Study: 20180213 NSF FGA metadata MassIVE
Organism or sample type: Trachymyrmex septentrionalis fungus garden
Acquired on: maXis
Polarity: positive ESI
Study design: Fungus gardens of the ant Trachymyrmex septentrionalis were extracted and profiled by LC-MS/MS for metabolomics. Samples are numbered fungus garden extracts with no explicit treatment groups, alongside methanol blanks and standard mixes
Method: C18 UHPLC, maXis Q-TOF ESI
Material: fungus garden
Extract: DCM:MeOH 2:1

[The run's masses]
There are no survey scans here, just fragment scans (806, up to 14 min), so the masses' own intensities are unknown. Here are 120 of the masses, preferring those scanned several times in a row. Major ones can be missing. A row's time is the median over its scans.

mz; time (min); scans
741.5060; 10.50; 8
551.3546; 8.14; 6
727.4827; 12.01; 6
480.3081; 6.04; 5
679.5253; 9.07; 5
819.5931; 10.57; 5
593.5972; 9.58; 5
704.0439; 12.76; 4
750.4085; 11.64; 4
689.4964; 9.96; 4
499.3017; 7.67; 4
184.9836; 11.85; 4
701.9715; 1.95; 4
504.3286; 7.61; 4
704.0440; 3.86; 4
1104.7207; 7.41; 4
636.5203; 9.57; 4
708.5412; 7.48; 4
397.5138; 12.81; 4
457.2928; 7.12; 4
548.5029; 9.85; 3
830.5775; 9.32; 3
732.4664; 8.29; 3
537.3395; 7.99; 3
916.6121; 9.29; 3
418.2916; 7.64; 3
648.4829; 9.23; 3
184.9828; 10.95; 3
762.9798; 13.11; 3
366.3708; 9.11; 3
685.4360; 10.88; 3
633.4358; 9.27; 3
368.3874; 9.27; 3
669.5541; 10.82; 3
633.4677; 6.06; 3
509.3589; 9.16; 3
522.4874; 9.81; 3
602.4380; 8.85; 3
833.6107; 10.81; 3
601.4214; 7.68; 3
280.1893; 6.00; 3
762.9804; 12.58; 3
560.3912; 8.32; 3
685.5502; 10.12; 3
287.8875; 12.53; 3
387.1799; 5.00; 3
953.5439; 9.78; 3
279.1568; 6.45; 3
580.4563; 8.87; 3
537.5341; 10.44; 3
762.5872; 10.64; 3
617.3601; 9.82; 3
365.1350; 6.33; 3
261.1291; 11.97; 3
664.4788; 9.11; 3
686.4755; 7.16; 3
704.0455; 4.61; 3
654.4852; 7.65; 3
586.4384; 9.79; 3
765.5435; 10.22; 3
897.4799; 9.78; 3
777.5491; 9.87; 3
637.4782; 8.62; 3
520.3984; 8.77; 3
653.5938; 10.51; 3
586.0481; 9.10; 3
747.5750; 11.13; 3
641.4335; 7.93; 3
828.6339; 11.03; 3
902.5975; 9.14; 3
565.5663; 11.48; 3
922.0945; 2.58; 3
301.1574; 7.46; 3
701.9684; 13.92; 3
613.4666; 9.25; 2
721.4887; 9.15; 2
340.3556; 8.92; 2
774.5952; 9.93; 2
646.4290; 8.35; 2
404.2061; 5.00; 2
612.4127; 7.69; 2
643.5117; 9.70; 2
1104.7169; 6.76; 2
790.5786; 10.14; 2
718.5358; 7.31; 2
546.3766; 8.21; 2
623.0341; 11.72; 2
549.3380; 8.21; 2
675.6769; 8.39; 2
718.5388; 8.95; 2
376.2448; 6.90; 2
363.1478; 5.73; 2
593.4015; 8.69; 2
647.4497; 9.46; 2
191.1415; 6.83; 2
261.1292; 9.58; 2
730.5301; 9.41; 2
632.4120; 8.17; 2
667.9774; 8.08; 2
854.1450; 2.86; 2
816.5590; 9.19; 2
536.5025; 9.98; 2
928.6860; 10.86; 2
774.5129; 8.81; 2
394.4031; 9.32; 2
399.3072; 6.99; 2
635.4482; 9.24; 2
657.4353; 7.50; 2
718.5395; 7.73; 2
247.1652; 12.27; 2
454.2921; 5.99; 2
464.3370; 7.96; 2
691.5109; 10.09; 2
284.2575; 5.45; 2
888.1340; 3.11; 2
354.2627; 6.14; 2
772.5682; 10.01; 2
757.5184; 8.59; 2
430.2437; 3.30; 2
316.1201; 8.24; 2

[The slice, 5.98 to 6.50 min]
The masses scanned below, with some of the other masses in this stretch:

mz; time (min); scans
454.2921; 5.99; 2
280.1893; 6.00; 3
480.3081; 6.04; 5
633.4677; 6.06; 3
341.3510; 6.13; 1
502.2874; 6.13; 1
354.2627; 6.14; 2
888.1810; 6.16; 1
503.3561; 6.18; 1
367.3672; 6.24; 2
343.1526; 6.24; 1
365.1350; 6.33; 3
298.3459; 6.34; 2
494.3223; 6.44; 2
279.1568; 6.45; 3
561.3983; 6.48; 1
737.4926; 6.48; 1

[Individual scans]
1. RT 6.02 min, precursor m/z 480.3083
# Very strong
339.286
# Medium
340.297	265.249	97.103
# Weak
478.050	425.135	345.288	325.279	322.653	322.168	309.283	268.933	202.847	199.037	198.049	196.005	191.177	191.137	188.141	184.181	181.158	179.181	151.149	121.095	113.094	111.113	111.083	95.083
Lipid: LPE 18:1 (C23H46NO7P, [M+H]+). The chain is known only by its carbons and double bonds.
Annotated peaks:
151.149 = C11H19+
181.158 = C12H21O+
199.037 = C5H12O6P+
339.286 = C21H39O3+

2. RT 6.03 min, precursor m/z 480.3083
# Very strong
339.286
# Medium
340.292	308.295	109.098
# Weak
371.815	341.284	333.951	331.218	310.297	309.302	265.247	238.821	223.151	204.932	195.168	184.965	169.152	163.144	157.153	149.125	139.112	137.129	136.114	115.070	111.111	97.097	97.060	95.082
Fragments are those of a lysophosphatidylethanolamine. Mass fits LPE 18:1, C23H46NO7P, as [M+H]+.
Annotated peaks:
139.112 = C9H15O+
308.295 = C20H38NO+
339.286 = C21H39O3+

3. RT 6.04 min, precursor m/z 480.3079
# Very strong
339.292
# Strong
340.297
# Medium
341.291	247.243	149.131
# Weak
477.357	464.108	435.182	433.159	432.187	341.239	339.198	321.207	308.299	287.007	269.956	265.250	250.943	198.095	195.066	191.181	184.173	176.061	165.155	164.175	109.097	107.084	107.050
LPE 18:1, C23H46NO7P, [M+H]+; lysophosphatidylethanolamine by its class-specific fragments.
Annotated peaks:
107.084 = C8H11+
149.131 = C11H17+
195.066 = C10H11O4+
247.243 = C18H31+

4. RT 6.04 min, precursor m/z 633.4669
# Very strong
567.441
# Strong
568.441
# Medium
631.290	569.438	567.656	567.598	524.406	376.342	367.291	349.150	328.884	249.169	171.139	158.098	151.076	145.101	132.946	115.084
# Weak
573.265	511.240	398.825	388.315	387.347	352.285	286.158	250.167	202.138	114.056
Small ions: 145.101 C11H13+, 114.056 C5H8NO2+.

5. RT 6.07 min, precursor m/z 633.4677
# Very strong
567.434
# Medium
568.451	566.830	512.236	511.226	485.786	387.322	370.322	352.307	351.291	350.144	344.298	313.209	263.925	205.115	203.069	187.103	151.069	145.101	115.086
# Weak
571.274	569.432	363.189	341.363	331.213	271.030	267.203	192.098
Small ions: 145.101 C11H13+, 115.086 C5H11N2O+.

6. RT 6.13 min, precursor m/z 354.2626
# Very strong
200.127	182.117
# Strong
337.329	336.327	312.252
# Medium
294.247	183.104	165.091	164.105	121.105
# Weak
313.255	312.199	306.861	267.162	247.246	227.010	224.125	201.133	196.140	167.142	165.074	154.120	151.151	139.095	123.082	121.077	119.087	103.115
Likely formula C20H35NO4 ([M+H]+, ion C20H36NO4+).
Annotated peaks:
164.105 = C10H14NO+
165.091 = C10H13O2+
167.142 = C11H19O+
182.117 = C10H16NO2+
200.127 = C10H18NO3+
312.252 = C18H34NO3+ (C2H2O lost)

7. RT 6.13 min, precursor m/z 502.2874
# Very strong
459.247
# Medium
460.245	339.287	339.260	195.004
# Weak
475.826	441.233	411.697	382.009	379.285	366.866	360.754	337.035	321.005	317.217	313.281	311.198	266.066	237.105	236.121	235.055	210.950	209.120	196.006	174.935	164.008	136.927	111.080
Likely formula C23H46NO7P ([M+Na]+, ion C23H46NNaO7P+).
Annotated peaks:
111.080 = C7H11O+
164.008 = C2H8NNaO4P+
441.233 = C21H39NaO6P+ (C2H7NO lost)
459.247 = C21H41NaO7P+ (C2H5N lost)
460.245 = C20H40NNaO7P+ (C3H6 lost)

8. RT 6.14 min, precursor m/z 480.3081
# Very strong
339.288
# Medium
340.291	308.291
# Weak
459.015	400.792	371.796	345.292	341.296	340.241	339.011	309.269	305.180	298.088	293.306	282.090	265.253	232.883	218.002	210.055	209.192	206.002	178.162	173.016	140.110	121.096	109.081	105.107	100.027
lysophosphatidylethanolamine; LPE 18:1; C23H46NO7P; [M+H]+.
Annotated peaks:
265.253 = C18H33O+
308.291 = C20H38NO+
339.288 = C21H39O3+

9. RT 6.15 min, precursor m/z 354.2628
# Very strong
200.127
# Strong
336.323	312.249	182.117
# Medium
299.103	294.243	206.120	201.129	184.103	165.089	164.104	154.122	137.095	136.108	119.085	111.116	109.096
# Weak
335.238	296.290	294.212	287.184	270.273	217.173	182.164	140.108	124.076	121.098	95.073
Likely formula C20H35NO4 ([M+H]+, ion C20H36NO4+).
Annotated peaks:
111.116 = C8H15+
119.085 = C9H11+
124.076 = C7H10NO+
137.095 = C9H13O+
154.122 = C9H16NO+
182.117 = C10H16NO2+
200.127 = C10H18NO3+
294.243 = C18H32NO2+ (C2H4O2 lost)

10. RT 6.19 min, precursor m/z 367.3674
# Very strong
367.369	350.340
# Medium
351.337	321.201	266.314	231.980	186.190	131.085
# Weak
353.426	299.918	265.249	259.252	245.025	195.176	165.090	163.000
Ion formula C23H47N2O+; adduct and structure open.
Annotated peaks:
131.085 = C10H11+
350.340 = C23H44NO+ (NH3 lost)
351.337 = C22H43N2O+ (CH4 lost)
367.369 = C23H47N2O+ (precursor)

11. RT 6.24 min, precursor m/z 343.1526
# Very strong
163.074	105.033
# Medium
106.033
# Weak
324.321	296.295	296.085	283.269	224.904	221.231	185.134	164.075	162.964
Likely Di(propylene glycol) dibenzoate, CC(COCC(C)OC(=O)c1ccccc1)OC(=O)c1ccccc1 (C20H22O5, [M+H]+). A better scan would help confirm this.
Annotated peaks:
105.033 = C7H5O+ benzoyl
163.074 = C10H11O2+ from *CC(C)OC(=O)c1ccccc1
Ranked candidates for C20H22O5 [M+H]+:
Di(propylene glycol) dibenzoate, CC(COCC(C)OC(=O)c1ccccc1)OC(=O)c1ccccc1 0.72
2-(2-benzoyloxypropoxy)propyl benzoate, CC(COC(=O)c1ccccc1)OCC(C)OC(=O)c1ccccc1 0.08
3-(2-benzoyloxypropoxy)propyl benzoate, CC(COCCCOC(=O)c1ccccc1)OC(=O)c1ccccc1 0.05
3-(3-benzoyloxypropoxy)propyl benzoate, O=C(OCCCOCCCOC(=O)c1ccccc1)c1ccccc1 0.03
not listed 0.12

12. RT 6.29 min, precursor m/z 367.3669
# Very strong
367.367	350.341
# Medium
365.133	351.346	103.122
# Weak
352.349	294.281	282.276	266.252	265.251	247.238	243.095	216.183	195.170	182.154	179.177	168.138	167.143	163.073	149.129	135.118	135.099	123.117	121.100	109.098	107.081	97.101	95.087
Ion formula C23H47N2O+; adduct and structure open.
Annotated peaks:
97.101 = C7H13+
103.122 = C5H15N2+
121.100 = C9H13+
135.118 = C10H15+
265.251 = C18H33O+
350.341 = C23H44NO+ (NH3 lost)
367.367 = C23H47N2O+ (precursor)

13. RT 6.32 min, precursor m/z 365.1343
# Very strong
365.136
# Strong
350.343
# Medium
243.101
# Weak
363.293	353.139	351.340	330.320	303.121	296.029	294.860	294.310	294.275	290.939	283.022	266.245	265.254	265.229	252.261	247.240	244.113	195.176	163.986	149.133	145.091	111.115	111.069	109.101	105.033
Ion formula C20H22NaO5+; adduct and structure open. This ion alone may not settle the call.

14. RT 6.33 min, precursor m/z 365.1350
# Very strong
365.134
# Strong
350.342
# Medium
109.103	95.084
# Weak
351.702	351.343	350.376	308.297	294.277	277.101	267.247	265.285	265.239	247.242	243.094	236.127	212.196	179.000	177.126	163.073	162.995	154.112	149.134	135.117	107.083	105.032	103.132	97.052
Tentative composition C20H22NaO5+.

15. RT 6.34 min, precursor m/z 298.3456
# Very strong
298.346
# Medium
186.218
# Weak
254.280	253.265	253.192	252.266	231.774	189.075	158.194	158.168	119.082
Tentative composition C20H44N+.

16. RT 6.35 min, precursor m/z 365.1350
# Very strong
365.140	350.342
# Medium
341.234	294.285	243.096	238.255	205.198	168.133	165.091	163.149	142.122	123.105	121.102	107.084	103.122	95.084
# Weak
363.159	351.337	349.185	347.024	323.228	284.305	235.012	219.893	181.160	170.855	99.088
Small ions: 163.149 C12H19+, 121.102 C9H13+, 103.122 C5H15N2+.

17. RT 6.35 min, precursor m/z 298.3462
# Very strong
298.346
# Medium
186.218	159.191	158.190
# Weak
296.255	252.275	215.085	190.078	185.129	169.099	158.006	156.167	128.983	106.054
Ion formula C20H44N+; adduct and structure open.

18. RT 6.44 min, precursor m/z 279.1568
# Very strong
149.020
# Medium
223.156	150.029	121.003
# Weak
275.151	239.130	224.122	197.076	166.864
Ion formula C16H23O4+; adduct and structure open. A better scan would help confirm this. Some main peaks are unassigned, so the spectrum may be mixed.

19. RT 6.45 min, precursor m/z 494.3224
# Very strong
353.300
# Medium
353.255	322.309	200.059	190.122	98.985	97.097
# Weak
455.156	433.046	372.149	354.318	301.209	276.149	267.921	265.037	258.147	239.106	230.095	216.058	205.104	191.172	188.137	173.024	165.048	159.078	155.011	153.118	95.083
Ion formula C24H49NO7P+; adduct and structure open.

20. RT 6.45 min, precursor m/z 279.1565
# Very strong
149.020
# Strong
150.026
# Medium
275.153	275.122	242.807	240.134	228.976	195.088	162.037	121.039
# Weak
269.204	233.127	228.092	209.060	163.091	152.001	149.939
Tentative composition C16H23O4+. A better scan would help confirm this. Some main peaks are unassigned, so the spectrum may be mixed.

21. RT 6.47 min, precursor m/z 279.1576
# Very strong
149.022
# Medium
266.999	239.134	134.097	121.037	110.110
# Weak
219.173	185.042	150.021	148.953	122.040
Tentative composition C16H23O4+. Likely class: Benzene and substituted derivatives.
Annotated peaks:
149.022 = C8H5O3+
Ranked candidates for C16H22O4 [M+H]+:
Octyl hydrogen phthalate, CCCCCCCCOC(=O)c1ccccc1C(=O)O 0.17
not listed 0.83

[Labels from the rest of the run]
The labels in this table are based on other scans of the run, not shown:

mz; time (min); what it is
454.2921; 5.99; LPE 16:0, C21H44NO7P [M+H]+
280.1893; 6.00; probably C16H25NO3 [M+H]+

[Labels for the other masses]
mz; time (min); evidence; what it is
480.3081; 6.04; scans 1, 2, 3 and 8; LPE 18:1, C23H46NO7P [M+H]+
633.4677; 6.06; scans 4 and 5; not assigned
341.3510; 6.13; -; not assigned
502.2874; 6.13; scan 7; probably C23H46NO7P [M+Na]+
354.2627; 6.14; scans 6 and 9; probably C20H35NO4 [M+H]+
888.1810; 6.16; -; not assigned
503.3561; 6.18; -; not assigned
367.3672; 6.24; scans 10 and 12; C23H47N2O+
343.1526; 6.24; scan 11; likely Di(propylene glycol) dibenzoate, C20H22O5 [M+H]+, usually a lab contaminant
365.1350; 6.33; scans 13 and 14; probably C20H22NaO5+
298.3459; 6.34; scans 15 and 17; tentatively C20H44N+
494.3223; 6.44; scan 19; probably C24H49NO7P+
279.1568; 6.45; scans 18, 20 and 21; probably C16H23O4+ (the spectrum may be mixed)
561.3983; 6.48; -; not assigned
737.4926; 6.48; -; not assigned